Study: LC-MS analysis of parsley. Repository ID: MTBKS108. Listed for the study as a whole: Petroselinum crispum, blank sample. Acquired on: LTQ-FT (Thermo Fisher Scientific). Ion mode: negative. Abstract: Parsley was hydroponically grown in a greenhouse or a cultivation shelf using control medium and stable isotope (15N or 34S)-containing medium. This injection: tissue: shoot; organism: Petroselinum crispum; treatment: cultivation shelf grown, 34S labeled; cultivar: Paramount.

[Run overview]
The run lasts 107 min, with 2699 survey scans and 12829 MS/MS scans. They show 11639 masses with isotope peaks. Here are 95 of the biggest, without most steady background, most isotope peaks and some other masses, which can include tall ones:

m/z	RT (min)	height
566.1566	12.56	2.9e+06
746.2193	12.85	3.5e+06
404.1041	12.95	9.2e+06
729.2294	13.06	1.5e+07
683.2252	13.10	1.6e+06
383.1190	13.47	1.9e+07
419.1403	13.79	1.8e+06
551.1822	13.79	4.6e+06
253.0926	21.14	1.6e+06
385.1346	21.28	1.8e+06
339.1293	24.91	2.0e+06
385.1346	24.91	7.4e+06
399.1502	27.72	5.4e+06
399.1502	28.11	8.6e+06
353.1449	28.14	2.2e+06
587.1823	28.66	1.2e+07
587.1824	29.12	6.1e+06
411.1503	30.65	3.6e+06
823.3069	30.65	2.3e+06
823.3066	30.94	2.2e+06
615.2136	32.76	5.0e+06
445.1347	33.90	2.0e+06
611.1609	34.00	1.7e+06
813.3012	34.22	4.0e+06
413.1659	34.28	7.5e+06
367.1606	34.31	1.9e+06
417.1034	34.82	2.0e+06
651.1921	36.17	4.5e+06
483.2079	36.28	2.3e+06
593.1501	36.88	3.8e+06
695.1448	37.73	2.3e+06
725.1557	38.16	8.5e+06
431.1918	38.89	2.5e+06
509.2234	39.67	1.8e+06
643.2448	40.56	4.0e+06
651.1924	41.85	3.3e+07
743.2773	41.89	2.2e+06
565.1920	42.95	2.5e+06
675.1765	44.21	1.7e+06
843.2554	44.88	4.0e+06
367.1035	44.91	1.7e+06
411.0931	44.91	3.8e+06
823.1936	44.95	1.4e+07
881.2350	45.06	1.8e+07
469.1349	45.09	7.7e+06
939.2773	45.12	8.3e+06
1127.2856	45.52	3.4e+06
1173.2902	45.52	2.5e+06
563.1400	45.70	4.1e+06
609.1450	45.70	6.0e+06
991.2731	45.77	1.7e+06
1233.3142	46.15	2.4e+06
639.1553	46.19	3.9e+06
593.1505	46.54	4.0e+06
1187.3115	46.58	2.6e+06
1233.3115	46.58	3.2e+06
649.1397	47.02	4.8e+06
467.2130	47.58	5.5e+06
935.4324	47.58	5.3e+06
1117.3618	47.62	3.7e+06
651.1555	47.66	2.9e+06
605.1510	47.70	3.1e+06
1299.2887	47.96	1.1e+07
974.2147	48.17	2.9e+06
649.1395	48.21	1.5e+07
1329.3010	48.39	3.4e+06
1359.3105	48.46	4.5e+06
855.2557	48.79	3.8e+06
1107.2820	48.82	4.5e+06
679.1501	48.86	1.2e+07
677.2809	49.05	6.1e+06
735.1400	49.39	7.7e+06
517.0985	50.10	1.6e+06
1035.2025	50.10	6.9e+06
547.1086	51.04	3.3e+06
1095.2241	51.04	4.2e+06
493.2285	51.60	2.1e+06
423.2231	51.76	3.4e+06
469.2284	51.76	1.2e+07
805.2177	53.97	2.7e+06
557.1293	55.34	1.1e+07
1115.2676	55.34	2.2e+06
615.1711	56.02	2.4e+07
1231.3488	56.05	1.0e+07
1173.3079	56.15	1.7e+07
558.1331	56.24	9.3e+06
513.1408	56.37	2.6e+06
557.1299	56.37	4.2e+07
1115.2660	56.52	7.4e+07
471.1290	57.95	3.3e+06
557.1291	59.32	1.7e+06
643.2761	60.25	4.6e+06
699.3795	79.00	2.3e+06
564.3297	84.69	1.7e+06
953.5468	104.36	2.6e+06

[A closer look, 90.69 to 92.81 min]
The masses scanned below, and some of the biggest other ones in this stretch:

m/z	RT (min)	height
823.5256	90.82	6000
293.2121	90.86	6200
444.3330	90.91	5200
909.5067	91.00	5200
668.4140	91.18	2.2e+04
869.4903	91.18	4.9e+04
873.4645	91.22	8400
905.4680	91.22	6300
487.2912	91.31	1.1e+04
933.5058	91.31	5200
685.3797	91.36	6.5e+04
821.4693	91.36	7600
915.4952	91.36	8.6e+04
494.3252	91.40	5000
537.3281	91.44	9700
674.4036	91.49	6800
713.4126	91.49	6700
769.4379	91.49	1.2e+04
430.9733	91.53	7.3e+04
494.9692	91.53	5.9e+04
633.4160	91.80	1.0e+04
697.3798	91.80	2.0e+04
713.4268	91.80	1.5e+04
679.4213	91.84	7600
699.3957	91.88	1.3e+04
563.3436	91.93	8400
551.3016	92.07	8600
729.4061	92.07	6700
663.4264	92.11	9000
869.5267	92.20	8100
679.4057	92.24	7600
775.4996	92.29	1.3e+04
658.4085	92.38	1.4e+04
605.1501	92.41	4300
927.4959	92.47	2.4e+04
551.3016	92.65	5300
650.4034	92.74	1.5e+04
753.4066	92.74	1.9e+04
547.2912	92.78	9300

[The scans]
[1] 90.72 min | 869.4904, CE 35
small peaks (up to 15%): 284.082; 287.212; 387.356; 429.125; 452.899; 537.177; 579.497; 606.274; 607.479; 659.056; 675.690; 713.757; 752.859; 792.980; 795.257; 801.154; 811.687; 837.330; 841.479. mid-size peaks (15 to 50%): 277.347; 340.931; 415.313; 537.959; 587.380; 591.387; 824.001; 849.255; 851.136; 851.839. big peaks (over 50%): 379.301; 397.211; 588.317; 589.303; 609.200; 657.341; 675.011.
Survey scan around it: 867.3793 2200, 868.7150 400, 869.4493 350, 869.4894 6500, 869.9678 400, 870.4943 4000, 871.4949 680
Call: Best ion formula, uncertain: C45H73O16-. Some main peaks are unassigned, so the spectrum may be mixed.

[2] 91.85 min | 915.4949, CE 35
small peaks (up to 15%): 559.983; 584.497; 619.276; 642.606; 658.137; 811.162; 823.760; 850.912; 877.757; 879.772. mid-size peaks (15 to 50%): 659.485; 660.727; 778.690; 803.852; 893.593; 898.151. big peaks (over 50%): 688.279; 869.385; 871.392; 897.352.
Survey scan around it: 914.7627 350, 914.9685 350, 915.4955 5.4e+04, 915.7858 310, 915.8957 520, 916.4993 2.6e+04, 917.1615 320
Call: Best ion formula, uncertain: C46H75O18-. This scan alone may not settle the call. Some main peaks are unassigned, so the spectrum may be mixed.

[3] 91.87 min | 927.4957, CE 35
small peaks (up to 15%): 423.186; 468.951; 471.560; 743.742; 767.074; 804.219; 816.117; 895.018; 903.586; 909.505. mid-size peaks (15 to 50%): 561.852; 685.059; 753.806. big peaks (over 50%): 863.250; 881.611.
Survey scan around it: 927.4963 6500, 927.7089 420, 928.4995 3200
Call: Best ion formula, uncertain: C47H75O18-. This scan alone may not settle the call. Some main peaks are unassigned, so the spectrum may be mixed.

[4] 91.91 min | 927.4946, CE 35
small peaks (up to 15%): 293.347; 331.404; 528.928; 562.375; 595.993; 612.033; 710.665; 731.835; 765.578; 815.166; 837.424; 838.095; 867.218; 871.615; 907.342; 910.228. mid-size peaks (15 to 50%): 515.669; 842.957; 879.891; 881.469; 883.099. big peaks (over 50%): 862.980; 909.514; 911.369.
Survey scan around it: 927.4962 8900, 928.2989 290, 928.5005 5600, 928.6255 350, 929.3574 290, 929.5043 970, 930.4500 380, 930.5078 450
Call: Best ion formula, uncertain: C47H75O18-. This scan alone may not settle the call. Some main peaks are unassigned, so the spectrum may be mixed.

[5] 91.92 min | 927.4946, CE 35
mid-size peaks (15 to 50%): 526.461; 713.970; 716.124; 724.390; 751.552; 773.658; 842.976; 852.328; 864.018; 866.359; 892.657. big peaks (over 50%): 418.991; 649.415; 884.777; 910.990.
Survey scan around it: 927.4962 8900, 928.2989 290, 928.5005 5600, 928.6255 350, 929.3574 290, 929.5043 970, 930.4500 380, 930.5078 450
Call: Best ion formula, uncertain: C47H75O18-. This scan alone may not settle the call. Some main peaks are unassigned, so the spectrum may be mixed.

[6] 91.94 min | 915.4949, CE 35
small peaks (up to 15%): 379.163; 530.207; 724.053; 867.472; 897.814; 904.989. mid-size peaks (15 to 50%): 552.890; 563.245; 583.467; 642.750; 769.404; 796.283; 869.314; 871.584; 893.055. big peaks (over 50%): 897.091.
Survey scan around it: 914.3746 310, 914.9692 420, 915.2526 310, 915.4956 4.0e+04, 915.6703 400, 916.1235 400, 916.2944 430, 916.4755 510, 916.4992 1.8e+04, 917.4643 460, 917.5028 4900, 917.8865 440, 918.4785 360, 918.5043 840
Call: Best ion formula, uncertain: C46H75O18-. This scan alone may not settle the call. Some main peaks are unassigned, so the spectrum may be mixed.

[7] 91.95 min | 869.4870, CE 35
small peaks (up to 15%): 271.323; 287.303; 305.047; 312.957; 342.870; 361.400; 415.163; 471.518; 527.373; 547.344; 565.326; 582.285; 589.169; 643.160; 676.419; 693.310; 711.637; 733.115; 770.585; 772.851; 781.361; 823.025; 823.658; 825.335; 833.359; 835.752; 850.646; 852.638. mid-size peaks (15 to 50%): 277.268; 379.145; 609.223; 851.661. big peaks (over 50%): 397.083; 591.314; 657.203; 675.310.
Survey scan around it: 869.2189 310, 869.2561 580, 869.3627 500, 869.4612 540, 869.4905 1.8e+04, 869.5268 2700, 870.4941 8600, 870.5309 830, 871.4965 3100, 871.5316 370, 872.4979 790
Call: Best ion formula, uncertain: C45H73O16-. Another ion of the same compound would help confirm this. Some main peaks are unassigned, so the spectrum may be mixed.

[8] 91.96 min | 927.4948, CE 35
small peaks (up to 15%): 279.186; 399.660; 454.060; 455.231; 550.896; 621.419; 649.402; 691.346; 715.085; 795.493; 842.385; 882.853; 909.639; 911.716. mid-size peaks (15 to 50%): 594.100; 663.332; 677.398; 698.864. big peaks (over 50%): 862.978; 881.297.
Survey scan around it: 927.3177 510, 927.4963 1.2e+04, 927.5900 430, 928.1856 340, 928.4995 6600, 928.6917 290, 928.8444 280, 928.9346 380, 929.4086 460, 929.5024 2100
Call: Best ion formula, uncertain: C47H75O18-. Some main peaks are unassigned, so the spectrum may be mixed.

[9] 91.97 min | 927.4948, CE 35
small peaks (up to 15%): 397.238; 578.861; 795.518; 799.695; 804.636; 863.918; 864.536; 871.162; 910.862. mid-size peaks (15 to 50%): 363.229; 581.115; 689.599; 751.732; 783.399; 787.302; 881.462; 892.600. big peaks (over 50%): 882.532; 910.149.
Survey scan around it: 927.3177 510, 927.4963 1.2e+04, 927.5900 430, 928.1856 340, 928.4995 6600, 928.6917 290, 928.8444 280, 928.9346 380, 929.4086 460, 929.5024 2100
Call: Best ion formula, uncertain: C47H75O18-. Some main peaks are unassigned, so the spectrum may be mixed.

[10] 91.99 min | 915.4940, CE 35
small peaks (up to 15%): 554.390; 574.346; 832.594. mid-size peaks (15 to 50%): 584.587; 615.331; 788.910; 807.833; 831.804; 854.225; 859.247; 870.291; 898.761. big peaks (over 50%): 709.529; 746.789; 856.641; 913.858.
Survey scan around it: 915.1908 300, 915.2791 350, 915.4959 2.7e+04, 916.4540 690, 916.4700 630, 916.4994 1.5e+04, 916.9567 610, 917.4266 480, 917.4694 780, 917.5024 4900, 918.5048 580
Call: Best ion formula, uncertain: C46H75O18-. This scan alone may not settle the call. Some main peaks are unassigned, so the spectrum may be mixed.

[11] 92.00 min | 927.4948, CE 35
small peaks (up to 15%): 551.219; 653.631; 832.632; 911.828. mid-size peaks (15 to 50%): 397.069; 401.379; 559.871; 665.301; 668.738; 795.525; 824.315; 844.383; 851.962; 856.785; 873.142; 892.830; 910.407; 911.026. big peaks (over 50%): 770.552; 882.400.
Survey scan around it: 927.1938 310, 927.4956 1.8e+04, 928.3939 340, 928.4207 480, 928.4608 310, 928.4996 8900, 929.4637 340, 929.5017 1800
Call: Best ion formula, uncertain: C47H75O18-. Some main peaks are unassigned, so the spectrum may be mixed.

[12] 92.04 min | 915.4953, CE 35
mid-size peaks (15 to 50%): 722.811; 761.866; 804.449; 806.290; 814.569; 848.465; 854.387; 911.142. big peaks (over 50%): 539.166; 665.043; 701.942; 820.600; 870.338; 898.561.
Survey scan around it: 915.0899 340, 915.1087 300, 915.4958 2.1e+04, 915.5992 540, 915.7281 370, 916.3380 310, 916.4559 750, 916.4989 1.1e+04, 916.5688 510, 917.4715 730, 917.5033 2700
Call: Best ion formula, uncertain: C46H75O18-. This scan alone may not settle the call. Some main peaks are unassigned, so the spectrum may be mixed.

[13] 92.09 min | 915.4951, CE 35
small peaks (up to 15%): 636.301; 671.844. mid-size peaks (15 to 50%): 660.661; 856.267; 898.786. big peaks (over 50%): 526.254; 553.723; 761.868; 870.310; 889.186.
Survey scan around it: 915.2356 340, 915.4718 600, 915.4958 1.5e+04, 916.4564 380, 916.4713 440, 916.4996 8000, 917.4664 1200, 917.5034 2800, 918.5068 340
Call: Best ion formula, uncertain: C46H75O18-. This scan alone may not settle the call. Some main peaks are unassigned, so the spectrum may be mixed.

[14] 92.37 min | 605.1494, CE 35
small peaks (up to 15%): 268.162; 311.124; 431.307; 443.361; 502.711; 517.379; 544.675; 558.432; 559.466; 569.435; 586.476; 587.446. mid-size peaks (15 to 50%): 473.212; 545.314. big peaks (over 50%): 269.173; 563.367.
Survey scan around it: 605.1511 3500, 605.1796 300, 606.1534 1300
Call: The ion is C28H29O15-. This scan alone may not settle the call. Some main peaks are unassigned, so the spectrum may be mixed.

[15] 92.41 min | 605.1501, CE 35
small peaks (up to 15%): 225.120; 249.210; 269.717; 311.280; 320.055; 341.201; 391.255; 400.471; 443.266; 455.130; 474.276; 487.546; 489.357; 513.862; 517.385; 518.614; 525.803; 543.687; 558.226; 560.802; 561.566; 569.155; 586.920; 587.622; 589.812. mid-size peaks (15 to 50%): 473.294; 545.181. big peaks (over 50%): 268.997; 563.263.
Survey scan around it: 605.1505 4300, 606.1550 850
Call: The ion is C28H29O15-. This scan alone may not settle the call. Some main peaks are unassigned, so the spectrum may be mixed.

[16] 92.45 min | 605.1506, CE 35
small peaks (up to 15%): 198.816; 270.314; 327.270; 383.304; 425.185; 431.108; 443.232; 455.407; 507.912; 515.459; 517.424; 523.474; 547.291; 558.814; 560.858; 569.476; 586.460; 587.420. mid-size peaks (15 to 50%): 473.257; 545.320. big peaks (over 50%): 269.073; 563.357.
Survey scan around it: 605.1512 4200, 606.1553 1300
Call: Best ion formula, uncertain: C28H29O15-. Some main peaks are unassigned, so the spectrum may be mixed.

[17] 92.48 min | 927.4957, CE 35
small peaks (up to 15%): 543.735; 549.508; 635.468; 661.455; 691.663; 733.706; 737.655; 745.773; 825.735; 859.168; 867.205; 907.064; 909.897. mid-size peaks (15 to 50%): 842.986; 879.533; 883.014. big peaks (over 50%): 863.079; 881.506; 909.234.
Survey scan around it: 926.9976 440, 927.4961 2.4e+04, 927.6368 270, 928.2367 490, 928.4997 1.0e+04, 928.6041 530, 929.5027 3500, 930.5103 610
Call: Best ion formula, uncertain: C47H75O18-. This scan alone may not settle the call. Some main peaks are unassigned, so the spectrum may be mixed.

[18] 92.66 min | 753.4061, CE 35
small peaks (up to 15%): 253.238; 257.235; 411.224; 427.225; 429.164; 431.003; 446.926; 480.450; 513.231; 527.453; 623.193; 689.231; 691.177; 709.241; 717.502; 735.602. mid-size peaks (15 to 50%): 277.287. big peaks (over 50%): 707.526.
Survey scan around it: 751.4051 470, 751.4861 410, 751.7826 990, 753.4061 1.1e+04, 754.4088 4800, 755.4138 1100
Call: Best ion formula, uncertain: C39H61O14-. This scan alone may not settle the call. Some main peaks are unassigned, so the spectrum may be mixed.

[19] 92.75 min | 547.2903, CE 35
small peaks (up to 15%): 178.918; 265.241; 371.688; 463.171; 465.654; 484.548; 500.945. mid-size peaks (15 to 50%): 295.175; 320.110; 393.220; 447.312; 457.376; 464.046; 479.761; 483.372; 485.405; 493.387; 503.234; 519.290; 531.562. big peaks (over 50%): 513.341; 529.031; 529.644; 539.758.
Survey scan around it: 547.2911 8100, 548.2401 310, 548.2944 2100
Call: Best ion formula, uncertain: C30H43O9-. This scan alone may not settle the call. Some main peaks are unassigned, so the spectrum may be mixed.

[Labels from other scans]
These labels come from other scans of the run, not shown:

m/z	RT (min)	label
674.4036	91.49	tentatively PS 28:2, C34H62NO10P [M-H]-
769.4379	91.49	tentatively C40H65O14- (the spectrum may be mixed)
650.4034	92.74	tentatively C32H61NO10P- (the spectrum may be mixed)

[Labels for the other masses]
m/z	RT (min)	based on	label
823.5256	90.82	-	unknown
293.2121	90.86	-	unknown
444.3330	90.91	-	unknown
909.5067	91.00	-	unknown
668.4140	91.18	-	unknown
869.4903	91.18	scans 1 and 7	tentatively C45H73O16- (the spectrum may be mixed)
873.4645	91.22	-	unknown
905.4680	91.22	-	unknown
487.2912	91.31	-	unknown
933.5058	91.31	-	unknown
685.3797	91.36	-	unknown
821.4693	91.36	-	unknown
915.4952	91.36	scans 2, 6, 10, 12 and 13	tentatively C46H75O18- (the spectrum may be mixed)
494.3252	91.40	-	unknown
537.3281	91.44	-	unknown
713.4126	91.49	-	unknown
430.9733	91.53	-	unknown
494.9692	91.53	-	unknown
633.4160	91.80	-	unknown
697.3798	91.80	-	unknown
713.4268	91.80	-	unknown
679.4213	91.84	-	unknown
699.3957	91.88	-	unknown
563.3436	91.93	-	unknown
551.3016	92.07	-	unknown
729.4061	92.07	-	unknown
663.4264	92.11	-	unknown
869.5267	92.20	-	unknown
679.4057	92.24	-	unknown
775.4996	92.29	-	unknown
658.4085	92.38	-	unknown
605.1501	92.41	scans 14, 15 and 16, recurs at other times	probably C28H29O15- (the spectrum may be mixed) (perhaps background, or a peak's tail)
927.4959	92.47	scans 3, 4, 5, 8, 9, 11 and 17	tentatively C47H75O18- (the spectrum may be mixed)
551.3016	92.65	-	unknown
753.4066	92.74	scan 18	tentatively C39H61O14- (the spectrum may be mixed)
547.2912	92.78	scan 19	tentatively C30H43O9- (the spectrum may be mixed)